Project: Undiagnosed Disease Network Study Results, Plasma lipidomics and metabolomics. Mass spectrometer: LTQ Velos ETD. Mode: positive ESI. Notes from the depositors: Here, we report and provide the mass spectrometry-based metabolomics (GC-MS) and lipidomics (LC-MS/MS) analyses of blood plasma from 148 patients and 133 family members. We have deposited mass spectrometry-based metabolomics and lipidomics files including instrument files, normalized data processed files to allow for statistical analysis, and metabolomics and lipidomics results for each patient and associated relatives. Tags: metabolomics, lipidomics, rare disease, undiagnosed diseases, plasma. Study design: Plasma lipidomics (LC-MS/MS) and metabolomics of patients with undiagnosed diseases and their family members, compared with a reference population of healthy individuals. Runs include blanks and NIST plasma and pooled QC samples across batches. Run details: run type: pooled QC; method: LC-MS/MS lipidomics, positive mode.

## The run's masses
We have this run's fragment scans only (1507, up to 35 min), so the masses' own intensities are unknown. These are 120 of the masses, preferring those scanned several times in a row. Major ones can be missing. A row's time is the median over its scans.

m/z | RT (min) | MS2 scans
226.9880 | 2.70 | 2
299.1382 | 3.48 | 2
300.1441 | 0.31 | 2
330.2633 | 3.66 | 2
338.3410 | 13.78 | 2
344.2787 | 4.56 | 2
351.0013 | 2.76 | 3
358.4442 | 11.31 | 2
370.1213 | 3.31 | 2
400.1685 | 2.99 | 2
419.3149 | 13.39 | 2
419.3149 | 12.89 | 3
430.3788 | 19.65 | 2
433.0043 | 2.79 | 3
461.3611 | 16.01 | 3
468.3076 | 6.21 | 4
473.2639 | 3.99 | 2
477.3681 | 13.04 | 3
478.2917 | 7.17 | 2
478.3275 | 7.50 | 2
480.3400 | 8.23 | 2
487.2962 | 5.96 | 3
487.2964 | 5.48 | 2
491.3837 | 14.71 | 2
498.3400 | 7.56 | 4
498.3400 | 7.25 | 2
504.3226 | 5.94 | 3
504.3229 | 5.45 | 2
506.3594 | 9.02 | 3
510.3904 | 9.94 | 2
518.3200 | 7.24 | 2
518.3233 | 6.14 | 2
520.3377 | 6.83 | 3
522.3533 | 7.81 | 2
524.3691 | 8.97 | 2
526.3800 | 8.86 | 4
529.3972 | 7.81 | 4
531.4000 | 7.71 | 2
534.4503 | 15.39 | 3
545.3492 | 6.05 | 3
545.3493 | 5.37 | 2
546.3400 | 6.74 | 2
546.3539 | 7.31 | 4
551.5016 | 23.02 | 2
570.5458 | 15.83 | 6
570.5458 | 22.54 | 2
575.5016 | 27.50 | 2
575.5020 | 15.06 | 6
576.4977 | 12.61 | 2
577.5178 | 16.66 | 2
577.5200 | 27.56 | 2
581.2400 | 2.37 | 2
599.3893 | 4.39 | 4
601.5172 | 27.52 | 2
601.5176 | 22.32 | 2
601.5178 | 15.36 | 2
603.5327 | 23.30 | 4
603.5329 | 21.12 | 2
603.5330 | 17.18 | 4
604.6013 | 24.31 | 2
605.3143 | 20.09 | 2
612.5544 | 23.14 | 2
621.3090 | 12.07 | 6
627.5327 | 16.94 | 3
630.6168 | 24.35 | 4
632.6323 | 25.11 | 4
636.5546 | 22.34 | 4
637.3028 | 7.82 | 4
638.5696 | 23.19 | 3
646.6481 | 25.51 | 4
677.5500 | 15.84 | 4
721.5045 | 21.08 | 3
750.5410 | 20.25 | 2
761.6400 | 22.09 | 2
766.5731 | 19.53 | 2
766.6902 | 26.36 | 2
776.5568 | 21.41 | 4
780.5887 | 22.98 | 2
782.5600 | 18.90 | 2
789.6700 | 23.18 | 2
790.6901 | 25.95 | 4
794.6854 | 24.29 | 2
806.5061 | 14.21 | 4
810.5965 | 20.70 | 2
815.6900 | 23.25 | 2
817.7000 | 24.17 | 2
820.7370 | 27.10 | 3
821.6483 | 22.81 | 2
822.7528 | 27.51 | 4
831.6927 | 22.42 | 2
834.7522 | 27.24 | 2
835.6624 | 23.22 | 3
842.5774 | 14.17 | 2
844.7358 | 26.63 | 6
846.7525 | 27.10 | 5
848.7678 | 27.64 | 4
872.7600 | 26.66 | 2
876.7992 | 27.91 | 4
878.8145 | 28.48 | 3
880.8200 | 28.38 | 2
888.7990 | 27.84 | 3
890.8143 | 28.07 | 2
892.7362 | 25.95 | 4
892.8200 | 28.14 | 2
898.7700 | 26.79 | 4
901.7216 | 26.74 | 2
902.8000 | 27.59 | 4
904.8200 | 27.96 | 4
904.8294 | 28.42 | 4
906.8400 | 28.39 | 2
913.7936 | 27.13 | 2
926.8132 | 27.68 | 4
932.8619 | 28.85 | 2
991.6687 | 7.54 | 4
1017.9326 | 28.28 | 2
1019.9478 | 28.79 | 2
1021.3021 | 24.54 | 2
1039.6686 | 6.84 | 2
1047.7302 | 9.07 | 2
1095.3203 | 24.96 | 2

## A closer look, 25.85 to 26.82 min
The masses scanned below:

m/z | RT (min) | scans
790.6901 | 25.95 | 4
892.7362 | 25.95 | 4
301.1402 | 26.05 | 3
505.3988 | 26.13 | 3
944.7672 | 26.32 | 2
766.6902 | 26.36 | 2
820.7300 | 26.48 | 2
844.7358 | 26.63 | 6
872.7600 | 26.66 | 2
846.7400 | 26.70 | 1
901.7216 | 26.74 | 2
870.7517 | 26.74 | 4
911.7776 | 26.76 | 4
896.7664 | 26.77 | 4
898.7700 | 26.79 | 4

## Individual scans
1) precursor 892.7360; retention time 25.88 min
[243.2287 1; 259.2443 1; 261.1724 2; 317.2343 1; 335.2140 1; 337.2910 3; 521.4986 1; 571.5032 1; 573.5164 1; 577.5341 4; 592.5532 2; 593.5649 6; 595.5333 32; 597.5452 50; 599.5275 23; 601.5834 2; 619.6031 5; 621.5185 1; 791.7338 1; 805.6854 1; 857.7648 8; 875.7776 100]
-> Best ion formula, uncertain: C57H98NO6+. Confidence 0.80.
Assigned peaks: 619.6031 = C41H79O3+; 597.5452 = C37H73O5+; 595.5333 = C40H69NO2+•; 593.5649 = C42H73O+

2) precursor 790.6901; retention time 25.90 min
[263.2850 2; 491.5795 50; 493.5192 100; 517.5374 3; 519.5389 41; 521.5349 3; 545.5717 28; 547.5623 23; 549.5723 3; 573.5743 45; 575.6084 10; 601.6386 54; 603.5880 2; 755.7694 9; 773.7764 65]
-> Composition C49H92NO6+; not identified further. This scan alone may not settle the call.

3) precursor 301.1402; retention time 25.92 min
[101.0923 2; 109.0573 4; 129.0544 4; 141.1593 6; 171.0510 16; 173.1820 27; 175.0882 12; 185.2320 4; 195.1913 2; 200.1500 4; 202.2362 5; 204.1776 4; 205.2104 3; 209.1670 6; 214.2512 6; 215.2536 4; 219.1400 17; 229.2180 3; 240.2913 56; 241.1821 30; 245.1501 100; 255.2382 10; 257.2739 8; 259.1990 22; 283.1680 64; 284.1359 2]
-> Best ion formula, uncertain: C16H22NaO4+.

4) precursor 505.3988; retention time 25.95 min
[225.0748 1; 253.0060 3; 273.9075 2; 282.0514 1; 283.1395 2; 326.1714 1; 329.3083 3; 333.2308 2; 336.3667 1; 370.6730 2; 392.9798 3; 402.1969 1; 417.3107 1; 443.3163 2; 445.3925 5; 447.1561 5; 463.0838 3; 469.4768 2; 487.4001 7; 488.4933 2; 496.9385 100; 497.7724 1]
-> Reads as siloxane background ion. This scan alone may not settle the call. Confidence 0.93.

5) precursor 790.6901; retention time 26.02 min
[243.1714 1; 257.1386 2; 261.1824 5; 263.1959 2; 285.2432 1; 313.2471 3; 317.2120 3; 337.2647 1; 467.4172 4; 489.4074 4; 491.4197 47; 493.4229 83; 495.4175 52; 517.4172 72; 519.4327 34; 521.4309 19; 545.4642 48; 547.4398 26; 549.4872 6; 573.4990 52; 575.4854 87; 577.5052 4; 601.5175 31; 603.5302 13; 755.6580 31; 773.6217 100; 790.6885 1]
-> Composition C49H92NO6+; not identified further.

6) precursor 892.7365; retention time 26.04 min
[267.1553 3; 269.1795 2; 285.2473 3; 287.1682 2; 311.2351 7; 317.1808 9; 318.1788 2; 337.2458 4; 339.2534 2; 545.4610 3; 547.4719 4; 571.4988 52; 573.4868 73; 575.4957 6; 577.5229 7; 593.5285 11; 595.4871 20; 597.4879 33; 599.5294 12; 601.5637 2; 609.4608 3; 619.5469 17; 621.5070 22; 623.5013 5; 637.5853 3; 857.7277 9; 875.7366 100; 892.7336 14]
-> Best ion formula, uncertain: C57H98NO6+. This scan alone may not settle the call. Confidence 0.76.
Assigned peaks: 892.7336 = precursor; 875.7366 = C57H97NO5+•; 623.5013 = C41H67O4+; 621.5070 = C38H69O6+; 619.5469 = C43H71O2+; 599.5294 = C39H69NO3+•; 597.4879 = C39H65O4+; 593.5285 = C41H69O2+; 573.4868 = C37H65O4+; 571.4988 = C37H65NO3+•

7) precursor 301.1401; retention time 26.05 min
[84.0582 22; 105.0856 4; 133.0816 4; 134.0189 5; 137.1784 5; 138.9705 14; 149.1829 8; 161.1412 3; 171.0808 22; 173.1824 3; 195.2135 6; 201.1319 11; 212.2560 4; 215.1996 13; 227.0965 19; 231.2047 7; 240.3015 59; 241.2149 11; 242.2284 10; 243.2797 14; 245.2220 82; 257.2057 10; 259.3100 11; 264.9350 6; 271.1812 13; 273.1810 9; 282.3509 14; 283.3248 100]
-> Best ion formula, uncertain: C16H22NaO4+. This scan alone may not settle the call.

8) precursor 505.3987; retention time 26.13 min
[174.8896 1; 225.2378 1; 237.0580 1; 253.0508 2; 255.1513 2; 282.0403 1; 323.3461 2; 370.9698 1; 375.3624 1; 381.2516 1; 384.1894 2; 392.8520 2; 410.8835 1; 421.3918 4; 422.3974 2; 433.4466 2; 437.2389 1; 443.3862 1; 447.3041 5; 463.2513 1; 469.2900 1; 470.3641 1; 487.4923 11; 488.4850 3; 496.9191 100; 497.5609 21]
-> Reads as siloxane background ion. This scan alone may not settle the call. Confidence 0.93.

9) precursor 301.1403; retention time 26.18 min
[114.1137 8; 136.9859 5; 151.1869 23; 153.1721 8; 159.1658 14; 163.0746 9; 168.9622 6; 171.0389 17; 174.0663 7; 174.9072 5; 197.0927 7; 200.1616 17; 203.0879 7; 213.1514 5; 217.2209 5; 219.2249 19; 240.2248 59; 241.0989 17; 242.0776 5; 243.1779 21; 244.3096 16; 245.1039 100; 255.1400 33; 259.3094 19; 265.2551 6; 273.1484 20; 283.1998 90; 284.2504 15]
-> Best ion formula, uncertain: C16H22NaO4+. This scan alone may not settle the call.

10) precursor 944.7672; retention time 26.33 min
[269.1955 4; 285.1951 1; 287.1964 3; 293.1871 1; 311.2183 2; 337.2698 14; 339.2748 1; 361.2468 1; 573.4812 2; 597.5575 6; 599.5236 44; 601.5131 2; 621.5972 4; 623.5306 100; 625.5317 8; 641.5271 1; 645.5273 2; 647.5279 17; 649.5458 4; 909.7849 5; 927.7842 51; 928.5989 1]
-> Best ion formula, uncertain: C61H102NO6+.

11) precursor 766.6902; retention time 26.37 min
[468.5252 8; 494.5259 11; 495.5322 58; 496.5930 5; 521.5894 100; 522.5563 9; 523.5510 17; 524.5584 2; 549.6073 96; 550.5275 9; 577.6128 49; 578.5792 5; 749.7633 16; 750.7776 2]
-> Composition C47H92NO6+; not identified further. This scan alone may not settle the call.

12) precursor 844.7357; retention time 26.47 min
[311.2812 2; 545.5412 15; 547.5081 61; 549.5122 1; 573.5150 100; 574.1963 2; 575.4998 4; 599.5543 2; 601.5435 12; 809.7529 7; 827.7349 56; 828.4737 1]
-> Best ion formula, uncertain: C53H98NO6+. This scan alone may not settle the call. Confidence 0.89.
Assigned peaks: 827.7349 = C53H97NO5+•; 601.5435 = C39H71NO3+•; 547.5081 = C36H67O3+

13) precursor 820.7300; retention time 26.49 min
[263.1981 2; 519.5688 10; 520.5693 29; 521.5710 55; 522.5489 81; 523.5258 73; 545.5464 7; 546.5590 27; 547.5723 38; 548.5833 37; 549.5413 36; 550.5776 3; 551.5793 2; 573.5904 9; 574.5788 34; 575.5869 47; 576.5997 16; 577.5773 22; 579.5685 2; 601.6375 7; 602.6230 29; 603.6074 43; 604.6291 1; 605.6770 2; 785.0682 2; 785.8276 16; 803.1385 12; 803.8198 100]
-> Best ion formula, uncertain: C51H96NO6+. What was isolated is the M+2 isotope of that ion.

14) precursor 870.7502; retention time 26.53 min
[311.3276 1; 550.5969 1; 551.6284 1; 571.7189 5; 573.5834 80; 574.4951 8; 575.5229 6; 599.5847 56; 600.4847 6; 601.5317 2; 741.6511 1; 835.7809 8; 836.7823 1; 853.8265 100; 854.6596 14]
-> Best ion formula, uncertain: C55H100NO6+. Confidence 0.84. Likely class: Glycerolipids. This scan alone may not settle the call.
Assigned peaks: 575.5229 = C34H71O6+

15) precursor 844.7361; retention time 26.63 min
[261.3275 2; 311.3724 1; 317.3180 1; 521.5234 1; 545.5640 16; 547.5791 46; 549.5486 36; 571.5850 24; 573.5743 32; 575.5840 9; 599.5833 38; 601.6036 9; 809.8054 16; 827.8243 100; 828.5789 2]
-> Best ion formula, uncertain: C53H98NO6+.

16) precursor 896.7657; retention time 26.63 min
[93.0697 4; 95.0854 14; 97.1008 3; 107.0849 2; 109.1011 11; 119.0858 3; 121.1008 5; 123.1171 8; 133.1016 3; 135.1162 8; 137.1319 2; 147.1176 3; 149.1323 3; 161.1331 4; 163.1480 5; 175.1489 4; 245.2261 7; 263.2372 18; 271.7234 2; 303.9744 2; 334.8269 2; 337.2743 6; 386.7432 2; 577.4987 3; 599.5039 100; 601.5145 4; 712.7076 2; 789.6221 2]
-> Lipid: TG 54:6 (C57H98O6, [M+NH4]+).
Assigned peaks: 599.5039 = C39H67O4+; 337.2743 = C21H37O3+; 263.2372 = C18H31O+; 245.2261 = C18H29+; 163.1480 = C12H19+; 135.1162 = C10H15+; 123.1171 = C9H15+; 121.1008 = C9H13+; 109.1011 = C8H13+; 95.0854 = C7H11+

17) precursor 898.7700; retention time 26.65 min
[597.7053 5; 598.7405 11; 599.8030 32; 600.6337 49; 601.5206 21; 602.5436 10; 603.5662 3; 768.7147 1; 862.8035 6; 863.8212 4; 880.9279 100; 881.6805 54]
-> Best ion formula, uncertain: C57H102NO6+. What was isolated is the M+2 isotope of that ion.

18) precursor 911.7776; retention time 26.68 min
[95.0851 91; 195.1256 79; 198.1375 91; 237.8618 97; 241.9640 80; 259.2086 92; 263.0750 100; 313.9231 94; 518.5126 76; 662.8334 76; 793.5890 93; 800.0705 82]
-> Best ion formula, uncertain: C57H103N2O6+. Another ion of the same compound would help confirm this.

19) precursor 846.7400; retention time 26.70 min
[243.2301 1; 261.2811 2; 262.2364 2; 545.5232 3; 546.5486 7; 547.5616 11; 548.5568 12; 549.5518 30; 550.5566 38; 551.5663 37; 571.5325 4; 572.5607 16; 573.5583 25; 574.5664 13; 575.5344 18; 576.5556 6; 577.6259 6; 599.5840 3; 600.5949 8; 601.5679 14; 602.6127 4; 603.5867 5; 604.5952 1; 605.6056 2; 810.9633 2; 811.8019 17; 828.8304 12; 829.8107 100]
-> Best ion formula, uncertain: C53H98NO6+. What was isolated is the M+2 isotope of that ion.

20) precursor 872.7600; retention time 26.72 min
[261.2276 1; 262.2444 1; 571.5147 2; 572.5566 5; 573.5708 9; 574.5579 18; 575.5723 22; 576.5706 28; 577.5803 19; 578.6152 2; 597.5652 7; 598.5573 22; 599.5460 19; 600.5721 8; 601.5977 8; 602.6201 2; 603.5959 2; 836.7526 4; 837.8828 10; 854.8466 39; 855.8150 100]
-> Best ion formula, uncertain: C55H100NO6+. What was isolated is the M+2 isotope of that ion.

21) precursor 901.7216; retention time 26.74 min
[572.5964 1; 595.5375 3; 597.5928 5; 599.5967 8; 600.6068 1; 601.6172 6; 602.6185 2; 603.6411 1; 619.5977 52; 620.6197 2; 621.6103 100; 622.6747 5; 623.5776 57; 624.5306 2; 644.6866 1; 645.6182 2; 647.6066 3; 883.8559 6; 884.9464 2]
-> Comes out with scan 16, and the two masses fit one molecule, C57H98O6, as [M+NH4]+ there and [M+Na]+ here. That would make the ion C57H98NaO6+.
Assigned peaks: 623.5776 = C43H75O2+; 619.5977 = C39H80NaO3+; 599.5967 = C38H79O4+; 597.5928 = C40H78NaO+

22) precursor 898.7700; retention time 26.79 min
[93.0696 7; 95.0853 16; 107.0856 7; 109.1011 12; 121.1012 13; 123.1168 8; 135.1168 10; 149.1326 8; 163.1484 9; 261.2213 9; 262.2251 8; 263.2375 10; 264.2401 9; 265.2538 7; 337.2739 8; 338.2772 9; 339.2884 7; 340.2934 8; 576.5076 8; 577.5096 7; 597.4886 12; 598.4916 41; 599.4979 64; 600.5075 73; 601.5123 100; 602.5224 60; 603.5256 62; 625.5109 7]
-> Best ion formula, uncertain: C57H102NO6+. What was isolated is the M+2 isotope of that ion.

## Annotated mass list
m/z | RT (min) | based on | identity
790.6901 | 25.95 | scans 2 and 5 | probably C49H92NO6+
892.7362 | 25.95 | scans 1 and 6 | tentatively C57H98NO6+
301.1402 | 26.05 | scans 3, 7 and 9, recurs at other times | tentatively C16H22NaO4+ (perhaps background, or a peak's tail)
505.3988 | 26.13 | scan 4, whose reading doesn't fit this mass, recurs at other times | not assigned (perhaps background, or a peak's tail)
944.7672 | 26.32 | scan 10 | tentatively C61H102NO6+
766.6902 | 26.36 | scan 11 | probably C47H92NO6+
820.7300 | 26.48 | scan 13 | perhaps an isotope peak of C51H96NO6+
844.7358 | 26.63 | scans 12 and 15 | tentatively C53H98NO6+
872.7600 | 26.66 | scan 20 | perhaps an isotope peak of C55H100NO6+
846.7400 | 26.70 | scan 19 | perhaps an isotope peak of C53H98NO6+
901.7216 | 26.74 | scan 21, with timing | probably [M+Na]+ of the molecule that gives 896.7664 (TG 54:6)
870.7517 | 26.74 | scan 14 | tentatively C55H100NO6+
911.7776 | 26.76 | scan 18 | tentatively C57H103N2O6+
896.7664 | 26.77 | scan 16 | TG 54:6, C57H98O6 [M+NH4]+
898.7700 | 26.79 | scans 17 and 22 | perhaps an isotope peak of C57H102NO6+

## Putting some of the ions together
- At 26.77 min, 2 masses probably come from one molecule, TG 54:6 (C57H98O6): 896.7664 [M+NH4]+ and 901.7216 [M+Na]+.